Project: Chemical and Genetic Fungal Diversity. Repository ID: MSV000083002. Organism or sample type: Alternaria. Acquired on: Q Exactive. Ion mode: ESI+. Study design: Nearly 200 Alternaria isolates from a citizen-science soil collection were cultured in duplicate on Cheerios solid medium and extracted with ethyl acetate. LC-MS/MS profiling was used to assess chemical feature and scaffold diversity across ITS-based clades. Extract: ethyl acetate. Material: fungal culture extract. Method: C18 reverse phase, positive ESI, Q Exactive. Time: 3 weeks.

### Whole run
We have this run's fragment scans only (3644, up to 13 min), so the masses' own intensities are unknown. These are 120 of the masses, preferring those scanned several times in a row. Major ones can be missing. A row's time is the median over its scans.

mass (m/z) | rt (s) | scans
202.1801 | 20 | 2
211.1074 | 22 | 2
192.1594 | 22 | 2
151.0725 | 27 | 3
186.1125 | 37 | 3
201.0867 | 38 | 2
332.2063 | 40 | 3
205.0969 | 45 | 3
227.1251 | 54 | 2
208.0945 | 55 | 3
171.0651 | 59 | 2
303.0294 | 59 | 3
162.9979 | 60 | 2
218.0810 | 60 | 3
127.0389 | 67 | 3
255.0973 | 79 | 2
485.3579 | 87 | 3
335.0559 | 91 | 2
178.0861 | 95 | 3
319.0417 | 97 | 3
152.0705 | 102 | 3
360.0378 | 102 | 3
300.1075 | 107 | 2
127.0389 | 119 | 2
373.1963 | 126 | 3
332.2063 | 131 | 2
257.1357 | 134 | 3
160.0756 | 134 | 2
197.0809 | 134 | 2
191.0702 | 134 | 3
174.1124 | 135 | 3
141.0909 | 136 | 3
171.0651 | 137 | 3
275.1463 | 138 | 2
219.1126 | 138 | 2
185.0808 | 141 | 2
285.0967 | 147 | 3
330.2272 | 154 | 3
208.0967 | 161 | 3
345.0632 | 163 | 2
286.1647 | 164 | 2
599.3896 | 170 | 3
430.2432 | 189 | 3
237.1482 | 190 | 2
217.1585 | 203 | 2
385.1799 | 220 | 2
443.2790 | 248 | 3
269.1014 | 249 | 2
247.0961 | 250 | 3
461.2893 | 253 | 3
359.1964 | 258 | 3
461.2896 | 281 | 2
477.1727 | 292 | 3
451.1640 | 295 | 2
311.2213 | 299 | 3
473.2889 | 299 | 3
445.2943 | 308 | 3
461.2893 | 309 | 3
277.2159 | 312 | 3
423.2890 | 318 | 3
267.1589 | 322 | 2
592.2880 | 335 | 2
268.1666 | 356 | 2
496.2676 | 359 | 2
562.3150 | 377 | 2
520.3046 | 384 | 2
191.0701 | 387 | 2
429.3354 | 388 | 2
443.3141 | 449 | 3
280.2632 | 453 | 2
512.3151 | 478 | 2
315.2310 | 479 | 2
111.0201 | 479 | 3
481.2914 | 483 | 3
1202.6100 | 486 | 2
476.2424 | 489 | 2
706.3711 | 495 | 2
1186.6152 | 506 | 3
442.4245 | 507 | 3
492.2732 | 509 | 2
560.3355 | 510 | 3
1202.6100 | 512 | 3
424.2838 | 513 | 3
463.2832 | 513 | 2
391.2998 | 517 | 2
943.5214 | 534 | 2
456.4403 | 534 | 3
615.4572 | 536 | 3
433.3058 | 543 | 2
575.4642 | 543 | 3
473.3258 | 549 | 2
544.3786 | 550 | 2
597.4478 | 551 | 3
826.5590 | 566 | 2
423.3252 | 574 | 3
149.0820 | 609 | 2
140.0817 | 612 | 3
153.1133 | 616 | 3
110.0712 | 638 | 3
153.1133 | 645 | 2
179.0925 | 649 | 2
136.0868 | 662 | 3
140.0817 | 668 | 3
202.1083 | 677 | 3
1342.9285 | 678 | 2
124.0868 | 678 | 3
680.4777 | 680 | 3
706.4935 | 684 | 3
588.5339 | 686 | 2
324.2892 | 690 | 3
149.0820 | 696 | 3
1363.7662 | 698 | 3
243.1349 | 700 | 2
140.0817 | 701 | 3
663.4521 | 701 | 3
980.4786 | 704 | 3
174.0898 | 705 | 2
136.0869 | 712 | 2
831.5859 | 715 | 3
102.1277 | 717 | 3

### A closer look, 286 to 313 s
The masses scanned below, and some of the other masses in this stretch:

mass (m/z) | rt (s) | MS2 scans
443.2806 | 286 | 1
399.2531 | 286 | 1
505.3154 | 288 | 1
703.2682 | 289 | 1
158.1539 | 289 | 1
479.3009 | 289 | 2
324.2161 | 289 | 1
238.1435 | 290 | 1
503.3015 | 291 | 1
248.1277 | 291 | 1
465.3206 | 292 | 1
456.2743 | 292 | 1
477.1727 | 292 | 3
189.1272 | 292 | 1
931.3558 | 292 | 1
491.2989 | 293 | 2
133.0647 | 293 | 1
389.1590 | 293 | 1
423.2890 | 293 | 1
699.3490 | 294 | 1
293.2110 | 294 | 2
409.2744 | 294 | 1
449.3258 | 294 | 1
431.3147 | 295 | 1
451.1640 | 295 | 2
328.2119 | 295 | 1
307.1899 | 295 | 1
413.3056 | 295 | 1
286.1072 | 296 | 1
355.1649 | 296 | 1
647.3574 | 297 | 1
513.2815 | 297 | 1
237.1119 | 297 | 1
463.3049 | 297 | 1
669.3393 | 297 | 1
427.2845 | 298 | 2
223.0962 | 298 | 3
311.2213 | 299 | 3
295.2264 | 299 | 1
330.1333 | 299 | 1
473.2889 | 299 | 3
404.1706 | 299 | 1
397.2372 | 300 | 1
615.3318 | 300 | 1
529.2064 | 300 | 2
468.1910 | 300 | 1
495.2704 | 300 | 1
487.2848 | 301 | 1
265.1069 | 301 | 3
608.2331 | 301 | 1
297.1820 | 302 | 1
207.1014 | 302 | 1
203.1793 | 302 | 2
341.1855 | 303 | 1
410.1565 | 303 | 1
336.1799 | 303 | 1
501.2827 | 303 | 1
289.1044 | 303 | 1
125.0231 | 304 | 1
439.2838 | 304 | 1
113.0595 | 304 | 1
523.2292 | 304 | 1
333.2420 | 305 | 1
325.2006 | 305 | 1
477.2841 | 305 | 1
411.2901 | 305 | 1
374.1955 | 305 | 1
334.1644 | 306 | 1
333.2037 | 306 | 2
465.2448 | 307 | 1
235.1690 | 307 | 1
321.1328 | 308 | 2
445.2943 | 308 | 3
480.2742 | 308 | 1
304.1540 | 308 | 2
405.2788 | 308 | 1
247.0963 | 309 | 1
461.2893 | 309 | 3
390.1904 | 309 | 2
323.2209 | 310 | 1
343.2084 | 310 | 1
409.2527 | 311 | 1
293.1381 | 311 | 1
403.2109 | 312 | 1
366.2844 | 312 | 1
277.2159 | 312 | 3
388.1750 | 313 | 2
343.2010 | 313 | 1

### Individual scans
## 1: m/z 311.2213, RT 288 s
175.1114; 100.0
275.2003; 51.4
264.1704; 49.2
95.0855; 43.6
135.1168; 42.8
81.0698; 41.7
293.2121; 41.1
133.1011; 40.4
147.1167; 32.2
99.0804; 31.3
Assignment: Ion formula C18H31O4+; adduct and structure open. Confidence 1.00. Class: Fatty Acyls.
Peaks: m/z 81.0698 C6H9+; m/z 95.0855 C7H11+; m/z 99.0804 C6H11O+; m/z 133.1011 C10H13+; m/z 135.1168 C10H15+; m/z 147.1167 C11H15+; m/z 275.2003 C18H27O2+ (2 H2O lost)

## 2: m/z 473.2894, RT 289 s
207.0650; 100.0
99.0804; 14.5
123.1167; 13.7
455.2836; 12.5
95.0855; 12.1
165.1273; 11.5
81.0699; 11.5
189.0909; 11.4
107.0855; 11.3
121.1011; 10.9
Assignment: Likely formula C28H40O6 ([M+H]+, ion C28H41O6+). Confidence 0.81.
Peaks: m/z 81.0699 C6H9+; m/z 95.0855 C7H11+; m/z 99.0804 C6H11O+; m/z 107.0855 C8H11+; m/z 123.1167 C9H15+; m/z 165.1273 C11H17O+; m/z 189.0909 C12H13O2+; m/z 207.0650 C11H11O4+

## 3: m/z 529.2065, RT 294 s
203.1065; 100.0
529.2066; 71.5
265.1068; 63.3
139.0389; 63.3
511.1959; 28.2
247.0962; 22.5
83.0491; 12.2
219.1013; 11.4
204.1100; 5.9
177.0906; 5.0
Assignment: Ion formula C28H33O10+; adduct and structure open. Confidence 0.99.
Peaks: m/z 83.0491 C5H7O+; m/z 139.0389 C7H7O3+; m/z 177.0906 C11H13O2+; m/z 203.1065 C13H15O2+; m/z 219.1013 C13H15O3+; m/z 247.0962 C14H15O4+; m/z 265.1068 C14H17O5+; m/z 511.1959 C28H31O9+ (H2O lost); m/z 529.2066 precursor

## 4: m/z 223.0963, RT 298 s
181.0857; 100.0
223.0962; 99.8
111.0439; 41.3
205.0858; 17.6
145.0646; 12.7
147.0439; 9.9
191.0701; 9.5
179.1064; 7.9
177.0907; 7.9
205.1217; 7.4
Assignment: Ion formula C12H15O4+; adduct and structure open. Confidence 1.00.
Peaks: m/z 111.0439 C6H7O2+; m/z 145.0646 C10H9O+ (C2H6O3 lost); m/z 147.0439 C9H7O2+ (C3H8O2 lost); m/z 177.0907 C11H13O2+ (CH2O2 lost); m/z 179.1064 C11H15O2+ (CO2 lost); m/z 181.0857 C10H13O3+ (C2H2O lost); m/z 191.0701 C11H11O3+ (CH4O lost); m/z 205.0858 C12H13O3+ (H2O lost); m/z 223.0962 precursor

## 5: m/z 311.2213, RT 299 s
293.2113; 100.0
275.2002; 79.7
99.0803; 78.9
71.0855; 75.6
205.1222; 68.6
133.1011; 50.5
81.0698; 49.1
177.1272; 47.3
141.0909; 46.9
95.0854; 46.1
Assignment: Ion formula C18H31O4+; adduct and structure open. Confidence 1.00.
Peaks: m/z 71.0855 C5H11+; m/z 81.0698 C6H9+; m/z 95.0854 C7H11+; m/z 99.0803 C6H11O+; m/z 133.1011 C10H13+; m/z 141.0909 C8H13O2+; m/z 177.1272 C12H17O+; m/z 275.2002 C18H27O2+ (2 H2O lost); m/z 293.2113 C18H29O3+ (H2O lost)

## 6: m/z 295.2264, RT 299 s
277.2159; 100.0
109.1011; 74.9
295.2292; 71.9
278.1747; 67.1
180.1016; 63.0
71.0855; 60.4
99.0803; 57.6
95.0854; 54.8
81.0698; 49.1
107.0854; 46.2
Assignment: Neutral losses: H2O to 277.2159. Fragments with one fitting formula: 109.1011 C8H13+, 107.0854 C8H11+, 99.0803 C6H11O+, 95.0854 C7H11+, 81.0698 C6H9+, 71.0855 C5H11+.

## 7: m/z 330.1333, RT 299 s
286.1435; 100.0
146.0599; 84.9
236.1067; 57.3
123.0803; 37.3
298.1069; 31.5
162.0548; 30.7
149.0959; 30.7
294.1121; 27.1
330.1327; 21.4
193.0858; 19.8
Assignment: Likely formula C18H19NO5 ([M+H]+, ion C18H20NO5+). Confidence 0.82.
Peaks: m/z 123.0803 C8H11O+; m/z 146.0599 C9H8NO+; m/z 149.0959 C10H13O+; m/z 162.0548 C9H8NO2+; m/z 193.0858 C11H13O3+; m/z 236.1067 C16H14NO+ (C2H6O4 lost); m/z 286.1435 C17H20NO3+ (CO2 lost); m/z 294.1121 C18H16NO3+ (2 H2O lost); m/z 298.1069 C17H16NO4+ (CH4O lost); m/z 330.1327 precursor

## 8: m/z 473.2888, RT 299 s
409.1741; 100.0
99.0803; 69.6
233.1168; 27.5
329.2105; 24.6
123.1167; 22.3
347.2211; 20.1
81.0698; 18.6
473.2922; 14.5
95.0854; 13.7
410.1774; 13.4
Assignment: Tentative composition C28H41O6+. Confidence 0.82.
Peaks: m/z 81.0698 C6H9+; m/z 95.0854 C7H11+; m/z 99.0803 C6H11O+; m/z 123.1167 C9H15+; m/z 233.1168 C14H17O3+; m/z 329.2105 C21H29O3+; m/z 347.2211 C21H31O4+; m/z 473.2922 precursor

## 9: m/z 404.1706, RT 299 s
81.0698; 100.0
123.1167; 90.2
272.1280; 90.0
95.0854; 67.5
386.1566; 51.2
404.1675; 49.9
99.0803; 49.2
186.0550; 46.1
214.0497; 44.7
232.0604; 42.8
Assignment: Tentative composition C21H26NO7+. Confidence 0.57.
Peaks: m/z 81.0698 C6H9+; m/z 95.0854 C7H11+; m/z 99.0803 C6H11O+; m/z 123.1167 C9H15+; m/z 186.0550 C11H8NO2+; m/z 214.0497 C12H8NO3+; m/z 232.0604 C12H10NO4+; m/z 272.1280 C16H18NO3+; m/z 404.1675 precursor

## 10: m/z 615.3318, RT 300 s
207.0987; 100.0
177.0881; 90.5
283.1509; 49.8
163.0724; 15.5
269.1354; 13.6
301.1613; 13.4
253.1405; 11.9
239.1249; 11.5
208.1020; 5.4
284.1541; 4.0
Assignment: Unassigned.

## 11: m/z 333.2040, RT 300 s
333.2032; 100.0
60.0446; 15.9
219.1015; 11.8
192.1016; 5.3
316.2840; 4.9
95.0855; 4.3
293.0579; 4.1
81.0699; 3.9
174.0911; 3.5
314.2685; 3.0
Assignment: Tentative composition C18H30NaO4+. A better scan would help confirm this.

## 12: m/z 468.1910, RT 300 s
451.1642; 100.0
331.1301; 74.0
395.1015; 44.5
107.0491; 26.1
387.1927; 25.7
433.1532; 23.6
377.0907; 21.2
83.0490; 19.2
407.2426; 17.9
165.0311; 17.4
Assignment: Neutral losses: NH3 to 451.1642, H2O + NH3 to 433.1532. Fragments with one fitting formula: 107.0491 C7H7O+, 83.0490 C5H7O+. Candidate ion formulas, none certain: C24H32NNaO5P+, score 0.10.

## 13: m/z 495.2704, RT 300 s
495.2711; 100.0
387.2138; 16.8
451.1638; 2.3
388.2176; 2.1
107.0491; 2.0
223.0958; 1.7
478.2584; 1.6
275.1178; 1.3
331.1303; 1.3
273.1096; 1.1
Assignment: Comes out with scan 2, and together they fit one molecule, C28H40O6, as [M+H]+ there and [M+Na]+ here. The ion is then C28H40NaO6+.
Peaks: m/z 107.0491 C7H7O+; m/z 223.0958 C12H15O4+; m/z 273.1096 C14H18NaO4+; m/z 387.2138 C21H32NaO5+; m/z 495.2711 precursor

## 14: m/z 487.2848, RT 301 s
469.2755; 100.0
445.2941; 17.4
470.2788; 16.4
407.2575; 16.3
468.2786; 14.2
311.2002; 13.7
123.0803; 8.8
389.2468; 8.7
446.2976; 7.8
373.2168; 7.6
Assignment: Neutral losses: H2O to 469.2755. Fragments with one fitting formula: 123.0803 C8H11O+. Candidate ion formulas, none certain: C27H44NaO4S+, score 0.10.

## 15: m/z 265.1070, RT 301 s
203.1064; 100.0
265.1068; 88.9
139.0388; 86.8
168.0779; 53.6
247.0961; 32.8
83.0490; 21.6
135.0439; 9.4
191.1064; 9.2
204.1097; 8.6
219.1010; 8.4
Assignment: Ion formula C14H17O5+; adduct and structure open. Confidence 1.00.
Peaks: m/z 83.0490 C5H7O+; m/z 135.0439 C8H7O2+; m/z 139.0388 C7H7O3+; m/z 168.0779 C9H12O3+•; m/z 191.1064 C12H15O2+ (C2H2O3 lost); m/z 203.1064 C13H15O2+ (CH2O3 lost); m/z 219.1010 C13H15O3+ (CH2O2 lost); m/z 247.0961 C14H15O4+ (H2O lost); m/z 265.1068 precursor

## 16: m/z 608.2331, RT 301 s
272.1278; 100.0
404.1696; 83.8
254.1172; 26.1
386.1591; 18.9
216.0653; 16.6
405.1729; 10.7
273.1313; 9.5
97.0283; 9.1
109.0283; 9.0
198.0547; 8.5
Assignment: Candidate ion formulas, none certain: C29H38NO13+, score 0.80. If right, neutral C29H34O13, [M+NH4]+. Under C29H38NO13+: assigned ions: 404.1696 C21H26NO7+, 386.1591 C21H24NO6+, 272.1278 C16H18NO3+, 254.1172 C16H16NO2+, 216.0653 C12H10NO3+, 198.0547 C12H8NO2+, 109.0283 C6H5O2+, 97.0283 C5H5O2+.

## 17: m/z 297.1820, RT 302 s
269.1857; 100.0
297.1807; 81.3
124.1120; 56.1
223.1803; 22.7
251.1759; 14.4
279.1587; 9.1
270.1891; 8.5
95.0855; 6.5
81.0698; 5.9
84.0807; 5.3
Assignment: Likely formula C15H24N2O4 ([M+H]+, ion C15H25N2O4+). Confidence 0.77.
Peaks: m/z 81.0698 C6H9+; m/z 84.0807 C5H10N+; m/z 95.0855 C7H11+; m/z 124.1120 C8H14N+; m/z 223.1803 C13H23N2O+ (C2H2O3 lost); m/z 251.1759 C14H23N2O2+ (CH2O2 lost); m/z 269.1857 C14H25N2O3+ (CO lost); m/z 297.1807 precursor

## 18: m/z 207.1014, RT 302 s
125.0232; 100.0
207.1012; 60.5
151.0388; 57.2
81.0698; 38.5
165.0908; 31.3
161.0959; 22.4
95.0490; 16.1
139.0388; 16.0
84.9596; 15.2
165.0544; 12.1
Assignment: Ion formula C12H15O3+; adduct and structure open. May be an in-source fragment. Confidence 1.00.
Peaks: m/z 81.0698 C6H9+; m/z 95.0490 C6H7O+; m/z 125.0232 C6H5O3+ (C6H10 lost); m/z 139.0388 C7H7O3+ (C5H8 lost); m/z 151.0388 C8H7O3+ (C4H8 lost); m/z 161.0959 C11H13O+ (CH2O2 lost); m/z 165.0544 C9H9O3+ (C3H6 lost); m/z 165.0908 C10H13O2+ (C2H2O lost); m/z 207.1012 precursor

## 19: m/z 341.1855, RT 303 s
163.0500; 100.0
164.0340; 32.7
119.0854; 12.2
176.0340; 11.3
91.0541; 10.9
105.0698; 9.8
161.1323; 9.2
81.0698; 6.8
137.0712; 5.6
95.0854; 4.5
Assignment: Ion C20H25N2O3+; neutral C20H24N2O3, RDBE 10; structure open.
Peaks: m/z 81.0698 C6H9+; m/z 91.0541 C7H7+; m/z 95.0854 C7H11+; m/z 105.0698 C8H9+; m/z 119.0854 C9H11+; m/z 137.0712 C7H9N2O+; m/z 161.1323 C12H17+; m/z 163.0500 C8H7N2O2+; m/z 164.0340 C8H6NO3+; m/z 176.0340 C9H6NO3+

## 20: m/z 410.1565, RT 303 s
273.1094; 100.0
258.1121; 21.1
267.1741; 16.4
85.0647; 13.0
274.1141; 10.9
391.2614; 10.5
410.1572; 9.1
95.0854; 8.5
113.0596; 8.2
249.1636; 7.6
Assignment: Tentative composition C21H25NNaO6+. Another ion of the same compound would help confirm this. Confidence 0.77.
Peaks: m/z 85.0647 C5H9O+; m/z 95.0854 C7H11+; m/z 113.0596 C6H9O2+; m/z 249.1636 C19H21+; m/z 258.1121 C15H16NO3+; m/z 267.1741 C19H23O+; m/z 273.1094 C14H18NaO4+; m/z 410.1572 precursor

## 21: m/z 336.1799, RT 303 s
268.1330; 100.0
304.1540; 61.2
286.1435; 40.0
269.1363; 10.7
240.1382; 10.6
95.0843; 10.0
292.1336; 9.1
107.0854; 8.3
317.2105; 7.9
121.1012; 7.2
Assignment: Likely formula C18H25NO5 ([M+H]+, ion C18H26NO5+). Confidence 0.93.
Possible structures for C18H25NO5 [M+H]+ (probability): COc1c2c(nc3occc13)C(CCC(C)(C)O)(OC)C(O)CC2: 0.29; none of these: 0.71
Peaks: m/z 107.0854 C8H11+; m/z 240.1382 C16H18NO+; m/z 268.1330 C17H18NO2+; m/z 286.1435 C17H20NO3+; m/z 304.1540 C17H22NO4+ (CH4O lost)

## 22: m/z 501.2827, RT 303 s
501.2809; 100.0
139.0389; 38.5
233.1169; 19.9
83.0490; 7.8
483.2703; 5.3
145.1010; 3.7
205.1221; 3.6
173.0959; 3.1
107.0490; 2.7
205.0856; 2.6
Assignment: Tentative composition C27H42NaO7+. A better scan would help confirm this. Confidence 0.62.
Peaks: m/z 83.0490 C5H7O+; m/z 107.0490 C7H7O+; m/z 139.0389 C7H7O3+; m/z 145.1010 C11H13+; m/z 173.0959 C12H13O+; m/z 205.0856 C12H13O3+; m/z 205.1221 C13H17O2+; m/z 233.1169 C14H17O3+; m/z 483.2703 C27H40NaO6+ (H2O lost); m/z 501.2809 precursor

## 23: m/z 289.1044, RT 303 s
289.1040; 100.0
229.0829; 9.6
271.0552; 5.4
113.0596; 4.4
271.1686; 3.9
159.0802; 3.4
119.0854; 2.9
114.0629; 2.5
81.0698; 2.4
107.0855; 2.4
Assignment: Likely formula C14H18O5 ([M+Na]+, ion C14H18NaO5+). Confidence 0.97.
Peaks: m/z 81.0698 C6H9+; m/z 107.0855 C8H11+; m/z 113.0596 C6H9O2+; m/z 119.0854 C9H11+; m/z 159.0802 C11H11O+; m/z 229.0829 C12H14NaO3+ (C2H4O2 lost); m/z 289.1040 precursor

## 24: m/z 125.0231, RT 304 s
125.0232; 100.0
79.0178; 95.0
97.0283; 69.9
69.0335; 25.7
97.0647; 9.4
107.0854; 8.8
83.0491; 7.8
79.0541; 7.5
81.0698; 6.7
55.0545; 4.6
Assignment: Likely formula C6H4O3 ([M+H]+, ion C6H5O3+). Confidence 0.76.
Possible structures for C6H4O3 [M+H]+ (probability): 2,5-Furandicarboxaldehyde, O=Cc1ccc(C=O)o1: 0.03; 6-oxopyran-3-carbaldehyde, O=Cc1ccc(=O)oc1: 0.03; 2-(5-oxofuran-2-ylidene)acetaldehyde, O=CC=C1C=CC(=O)O1: 0.03; 7,8-dioxabicyclo[4.2.0]octa-1,3,5-trien-2-ol, Oc1cccc2ooc12: 0.03; none of these: 0.88
Peaks: m/z 69.0335 C4H5O+ (C2O2 lost); m/z 79.0178 C5H3O+ (CH2O2 lost); m/z 97.0283 C5H5O2+ (CO lost); m/z 125.0232 precursor

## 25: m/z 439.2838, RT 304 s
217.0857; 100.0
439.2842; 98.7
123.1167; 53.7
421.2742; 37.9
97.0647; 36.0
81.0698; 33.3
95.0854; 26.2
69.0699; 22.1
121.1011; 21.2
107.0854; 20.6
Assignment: Ion formula C28H39O4+; adduct and structure open. Confidence 0.98.
Peaks: m/z 69.0699 C5H9+; m/z 81.0698 C6H9+; m/z 95.0854 C7H11+; m/z 97.0647 C6H9O+; m/z 107.0854 C8H11+; m/z 123.1167 C9H15+; m/z 217.0857 C13H13O3+; m/z 421.2742 C28H37O3+ (H2O lost); m/z 439.2842 precursor

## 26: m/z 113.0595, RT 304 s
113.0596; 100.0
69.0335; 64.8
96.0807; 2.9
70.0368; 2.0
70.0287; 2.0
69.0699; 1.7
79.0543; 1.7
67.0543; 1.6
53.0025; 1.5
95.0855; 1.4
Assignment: Ion formula C6H9O2+; adduct and structure open. Confidence 1.00.
Peaks: m/z 69.0335 C4H5O+ (C2H4O lost); m/z 113.0596 precursor

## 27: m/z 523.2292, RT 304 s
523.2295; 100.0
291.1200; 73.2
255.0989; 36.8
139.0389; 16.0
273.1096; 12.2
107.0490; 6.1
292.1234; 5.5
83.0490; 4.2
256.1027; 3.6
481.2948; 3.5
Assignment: Tentative composition C28H36NaO8+. Confidence 0.89.
Peaks: m/z 83.0490 C5H7O+; m/z 107.0490 C7H7O+; m/z 139.0389 C7H7O3+; m/z 255.0989 C14H16NaO3+; m/z 273.1096 C14H18NaO4+; m/z 291.1200 C14H20NaO5+; m/z 523.2295 precursor

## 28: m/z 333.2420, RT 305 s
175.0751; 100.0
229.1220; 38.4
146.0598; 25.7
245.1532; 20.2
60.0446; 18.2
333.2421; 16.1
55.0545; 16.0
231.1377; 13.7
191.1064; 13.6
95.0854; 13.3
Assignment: Ion formula C21H33O3+; adduct and structure open. Confidence 0.98.
Peaks: m/z 55.0545 C4H7+; m/z 95.0854 C7H11+; m/z 175.0751 C11H11O2+; m/z 191.1064 C12H15O2+; m/z 231.1377 C15H19O2+; m/z 245.1532 C16H21O2+ (C5H12O lost); m/z 333.2421 precursor

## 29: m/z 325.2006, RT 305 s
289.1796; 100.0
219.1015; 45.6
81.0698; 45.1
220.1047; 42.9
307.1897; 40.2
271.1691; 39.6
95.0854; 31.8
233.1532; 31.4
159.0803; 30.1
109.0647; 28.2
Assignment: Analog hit: FA 18:2;O3 | [M+H-H2O]+ | delta +13.9793 | +O -H2. That gives C18H29O5+. The scaffold is a hypothesis.
Peaks: m/z 81.0698 C6H9+; m/z 95.0854 C7H11+; m/z 109.0647 C7H9O+; m/z 159.0803 C11H11O+; m/z 271.1691 C18H23O2+ (3 H2O lost); m/z 289.1796 C18H25O3+ (2 H2O lost); m/z 307.1897 C18H27O4+ (H2O lost)

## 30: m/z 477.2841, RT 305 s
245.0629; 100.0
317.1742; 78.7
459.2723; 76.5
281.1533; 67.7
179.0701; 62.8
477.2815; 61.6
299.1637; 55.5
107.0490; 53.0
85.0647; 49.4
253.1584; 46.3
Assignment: Likely formula C27H40O7 ([M+H]+, ion C27H41O7+). Confidence 0.81.
Peaks: m/z 85.0647 C5H9O+; m/z 107.0490 C7H7O+; m/z 179.0701 C10H11O3+; m/z 253.1584 C18H21O+; m/z 299.1637 C19H23O3+; m/z 317.1742 C19H25O4+; m/z 459.2723 C27H39O6+ (H2O lost); m/z 477.2815 precursor

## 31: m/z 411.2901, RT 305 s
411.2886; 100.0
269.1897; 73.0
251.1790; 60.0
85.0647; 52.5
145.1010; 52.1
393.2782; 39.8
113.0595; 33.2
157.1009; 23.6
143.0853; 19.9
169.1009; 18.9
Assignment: Ion formula C27H39O3+; adduct and structure open. Confidence 1.00. Class: Steroids and steroid derivatives.
Peaks: m/z 85.0647 C5H9O+; m/z 113.0595 C6H9O2+; m/z 143.0853 C11H11+; m/z 145.1010 C11H13+; m/z 157.1009 C12H13+; m/z 169.1009 C13H13+; m/z 251.1790 C19H23+; m/z 269.1897 C19H25O+; m/z 393.2782 C27H37O2+ (H2O lost); m/z 411.2886 precursor

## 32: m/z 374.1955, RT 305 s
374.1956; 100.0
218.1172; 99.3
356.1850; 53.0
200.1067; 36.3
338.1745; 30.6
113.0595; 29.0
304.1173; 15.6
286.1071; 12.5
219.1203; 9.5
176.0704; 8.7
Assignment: Likely formula C21H27NO5 ([M+H]+, ion C21H28NO5+). Confidence 0.84.
Peaks: m/z 113.0595 C6H9O2+; m/z 176.0704 C10H10NO2+; m/z 200.1067 C13H14NO+; m/z 218.1172 C13H16NO2+; m/z 286.1071 C16H16NO4+ (C5H12O lost); m/z 304.1173 C16H18NO5+ (C5H10 lost); m/z 338.1745 C21H24NO3+ (2 H2O lost); m/z 356.1850 C21H26NO4+ (H2O lost); m/z 374.1956 precursor

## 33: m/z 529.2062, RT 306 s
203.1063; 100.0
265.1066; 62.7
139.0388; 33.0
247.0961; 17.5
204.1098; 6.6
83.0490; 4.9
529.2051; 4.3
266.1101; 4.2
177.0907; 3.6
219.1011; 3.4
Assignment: Ion formula C28H33O10+; adduct and structure open. Confidence 0.99.
Peaks: m/z 83.0490 C5H7O+; m/z 139.0388 C7H7O3+; m/z 203.1063 C13H15O2+; m/z 247.0961 C14H15O4+; m/z 265.1066 C14H17O5+; m/z 529.2051 precursor

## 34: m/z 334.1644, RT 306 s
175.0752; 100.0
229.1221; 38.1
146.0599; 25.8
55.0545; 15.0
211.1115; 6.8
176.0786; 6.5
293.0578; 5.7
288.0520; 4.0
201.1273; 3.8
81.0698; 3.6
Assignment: Ion formula C18H24NO5+; adduct and structure open. Confidence 0.93.
Peaks: m/z 55.0545 C4H7+; m/z 175.0752 C11H11O2+; m/z 211.1115 C15H15O+; m/z 229.1221 C15H17O2+

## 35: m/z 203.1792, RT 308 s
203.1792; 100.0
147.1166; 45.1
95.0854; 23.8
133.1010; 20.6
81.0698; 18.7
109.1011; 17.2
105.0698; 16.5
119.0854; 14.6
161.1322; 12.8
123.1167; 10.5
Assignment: Ion formula C15H23+; adduct and structure open. Confidence 1.00.
Peaks: m/z 81.0698 C6H9+; m/z 95.0854 C7H11+; m/z 105.0698 C8H9+ (C7H14 lost); m/z 109.1011 C8H13+ (C7H10 lost); m/z 119.0854 C9H11+ (C6H12 lost); m/z 123.1167 C9H15+ (C6H8 lost); m/z 133.1010 C10H13+ (C5H10 lost); m/z 147.1166 C11H15+ (C4H8 lost); m/z 161.1322 C12H17+ (C3H6 lost); m/z 203.1792 precursor

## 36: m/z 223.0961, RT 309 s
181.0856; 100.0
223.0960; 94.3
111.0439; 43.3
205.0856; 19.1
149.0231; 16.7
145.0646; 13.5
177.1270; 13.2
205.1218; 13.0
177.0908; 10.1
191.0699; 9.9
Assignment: Ion formula C12H15O4+; adduct and structure open. Confidence 1.00.
Peaks: m/z 111.0439 C6H7O2+; m/z 145.0646 C10H9O+ (C2H6O3 lost); m/z 149.0231 C8H5O3+ (C4H10O lost); m/z 177.0908 C11H13O2+ (CH2O2 lost); m/z 181.0856 C10H13O3+ (C2H2O lost); m/z 191.0699 C11H11O3+ (CH4O lost); m/z 205.0856 C12H13O3+ (H2O lost); m/z 223.0960 precursor

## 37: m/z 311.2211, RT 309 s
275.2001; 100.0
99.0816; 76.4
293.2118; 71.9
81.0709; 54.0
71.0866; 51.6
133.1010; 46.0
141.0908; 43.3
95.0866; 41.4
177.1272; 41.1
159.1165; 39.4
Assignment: Ion formula C18H31O4+; adduct and structure open. Confidence 1.00.
Peaks: m/z 133.1010 C10H13+; m/z 141.0908 C8H13O2+; m/z 159.1165 C12H15+; m/z 177.1272 C12H17O+; m/z 275.2001 C18H27O2+ (2 H2O lost); m/z 293.2118 C18H29O3+ (H2O lost)

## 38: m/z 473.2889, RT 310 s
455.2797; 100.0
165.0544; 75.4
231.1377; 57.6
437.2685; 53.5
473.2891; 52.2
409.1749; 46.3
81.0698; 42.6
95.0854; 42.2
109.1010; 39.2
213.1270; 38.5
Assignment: Ion formula C28H41O6+; adduct and structure open. Confidence 0.99.
Peaks: m/z 81.0698 C6H9+; m/z 95.0854 C7H11+; m/z 109.1010 C8H13+; m/z 165.0544 C9H9O3+; m/z 213.1270 C15H17O+; m/z 231.1377 C15H19O2+; m/z 437.2685 C28H37O4+ (2 H2O lost); m/z 455.2797 C28H39O5+ (H2O lost); m/z 473.2891 precursor

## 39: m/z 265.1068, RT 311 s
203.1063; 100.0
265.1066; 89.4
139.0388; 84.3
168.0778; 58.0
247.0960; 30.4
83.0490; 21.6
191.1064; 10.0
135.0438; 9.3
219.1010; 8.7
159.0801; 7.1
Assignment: Ion formula C14H17O5+; adduct and structure open. Confidence 1.00.
Peaks: m/z 83.0490 C5H7O+; m/z 135.0438 C8H7O2+; m/z 139.0388 C7H7O3+; m/z 159.0801 C11H11O+; m/z 168.0778 C9H12O3+•; m/z 191.1064 C12H15O2+ (C2H2O3 lost); m/z 203.1063 C13H15O2+ (CH2O3 lost); m/z 219.1010 C13H15O3+ (CH2O2 lost); m/z 247.0960 C14H15O4+ (H2O lost); m/z 265.1066 precursor

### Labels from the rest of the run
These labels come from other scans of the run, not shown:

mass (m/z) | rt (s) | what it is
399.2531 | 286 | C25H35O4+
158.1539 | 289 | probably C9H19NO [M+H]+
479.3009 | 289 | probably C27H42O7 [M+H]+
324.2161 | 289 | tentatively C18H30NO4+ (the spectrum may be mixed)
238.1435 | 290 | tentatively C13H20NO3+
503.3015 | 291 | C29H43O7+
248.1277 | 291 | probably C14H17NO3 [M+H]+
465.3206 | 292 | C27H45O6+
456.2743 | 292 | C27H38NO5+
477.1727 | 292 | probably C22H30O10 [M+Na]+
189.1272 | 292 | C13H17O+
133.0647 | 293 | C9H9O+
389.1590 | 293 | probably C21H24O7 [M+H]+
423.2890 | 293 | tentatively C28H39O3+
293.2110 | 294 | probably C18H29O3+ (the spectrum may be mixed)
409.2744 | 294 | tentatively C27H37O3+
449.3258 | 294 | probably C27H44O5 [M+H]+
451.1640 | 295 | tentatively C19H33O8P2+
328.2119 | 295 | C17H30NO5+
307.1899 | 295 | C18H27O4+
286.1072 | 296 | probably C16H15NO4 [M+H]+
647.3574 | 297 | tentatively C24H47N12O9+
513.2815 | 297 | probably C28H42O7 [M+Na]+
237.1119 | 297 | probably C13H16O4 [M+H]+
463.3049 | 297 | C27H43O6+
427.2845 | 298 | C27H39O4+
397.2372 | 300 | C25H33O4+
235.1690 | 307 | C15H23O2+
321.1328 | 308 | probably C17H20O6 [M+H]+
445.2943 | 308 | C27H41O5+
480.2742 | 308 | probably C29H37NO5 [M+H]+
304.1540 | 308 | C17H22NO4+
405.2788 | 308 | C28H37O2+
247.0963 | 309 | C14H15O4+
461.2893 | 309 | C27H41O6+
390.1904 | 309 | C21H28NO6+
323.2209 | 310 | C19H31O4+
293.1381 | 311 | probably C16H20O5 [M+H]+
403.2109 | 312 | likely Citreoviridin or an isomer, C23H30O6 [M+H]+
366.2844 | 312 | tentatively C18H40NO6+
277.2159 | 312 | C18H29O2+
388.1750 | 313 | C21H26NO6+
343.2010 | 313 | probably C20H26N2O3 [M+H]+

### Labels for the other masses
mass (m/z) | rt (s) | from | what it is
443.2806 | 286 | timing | probably [M+H-2H2O]+ of the molecule that gives 479.3009 (C27H42O7)
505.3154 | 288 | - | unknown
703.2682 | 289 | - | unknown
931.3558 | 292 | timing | probably [2M+Na]+ of the molecule that gives 477.1727 (C22H30O10)
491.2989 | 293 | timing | probably [M+H]+ of the molecule that gives 513.2815 (C28H42O7)
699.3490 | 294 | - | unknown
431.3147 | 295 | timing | probably [M+H-H2O]+ of the molecule that gives 449.3258 (C27H44O5)
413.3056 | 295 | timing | probably [M+H-2H2O]+ of the molecule that gives 449.3258 (C27H44O5)
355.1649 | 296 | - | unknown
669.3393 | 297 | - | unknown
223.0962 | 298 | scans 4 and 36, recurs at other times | C12H15O4+ (perhaps background, or a peak's tail)
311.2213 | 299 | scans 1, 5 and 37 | C18H31O4+
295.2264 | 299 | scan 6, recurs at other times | unknown (perhaps background, or a peak's tail)
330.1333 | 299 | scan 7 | probably C18H19NO5 [M+H]+
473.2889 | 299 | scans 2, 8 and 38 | probably C28H40O6 [M+H]+
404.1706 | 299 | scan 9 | tentatively C21H26NO7+
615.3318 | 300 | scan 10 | unknown
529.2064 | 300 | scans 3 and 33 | C28H33O10+
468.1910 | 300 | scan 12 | unknown
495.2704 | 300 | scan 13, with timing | probably [M+Na]+ of the molecule that gives 473.2889 (C28H40O6)
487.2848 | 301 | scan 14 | unknown
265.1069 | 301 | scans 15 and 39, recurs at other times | C14H17O5+ (perhaps background, or a peak's tail)
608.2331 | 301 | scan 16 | unknown
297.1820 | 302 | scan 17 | probably C15H24N2O4 [M+H]+
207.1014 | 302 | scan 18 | C12H15O3+
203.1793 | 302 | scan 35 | C15H23+
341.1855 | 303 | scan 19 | C20H25N2O3+
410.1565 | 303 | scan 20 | tentatively C21H25NNaO6+
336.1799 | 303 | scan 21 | probably C18H25NO5 [M+H]+
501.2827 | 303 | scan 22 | tentatively C27H42NaO7+
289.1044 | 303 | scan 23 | probably C14H18O5 [M+Na]+
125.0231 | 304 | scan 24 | probably C6H4O3 [M+H]+
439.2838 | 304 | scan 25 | C28H39O4+
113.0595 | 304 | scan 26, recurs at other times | C6H9O2+ (perhaps background, or a peak's tail)
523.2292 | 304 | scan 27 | tentatively C28H36NaO8+
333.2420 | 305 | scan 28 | C21H33O3+
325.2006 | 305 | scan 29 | C18H29O5+
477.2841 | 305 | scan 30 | probably C27H40O7 [M+H]+
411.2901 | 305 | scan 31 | C27H39O3+
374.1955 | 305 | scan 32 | probably C21H27NO5 [M+H]+
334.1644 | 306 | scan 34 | C18H24NO5+
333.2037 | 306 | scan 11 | tentatively C18H30NaO4+
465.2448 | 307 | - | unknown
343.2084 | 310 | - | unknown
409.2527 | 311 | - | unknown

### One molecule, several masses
- At 289 s, 2 masses probably come from one molecule, C27H42O7: 479.3009 [M+H]+ and 443.2806 [M+H-2H2O]+.
- At 292 s, 2 masses probably come from one molecule, C22H30O10: 477.1727 [M+Na]+ and 931.3558 [2M+Na]+.
- At 294 s, 3 masses probably come from one molecule, C27H44O5: 449.3258 [M+H]+, 431.3147 [M+H-H2O]+ and 413.3056 [M+H-2H2O]+.
- At 297 s, 2 masses probably come from one molecule, C28H42O7: 513.2815 [M+Na]+ and 491.2989 [M+H]+.
- At 299 s, 2 masses probably come from one molecule, C28H40O6: 473.2889 [M+H]+ and 495.2704 [M+Na]+.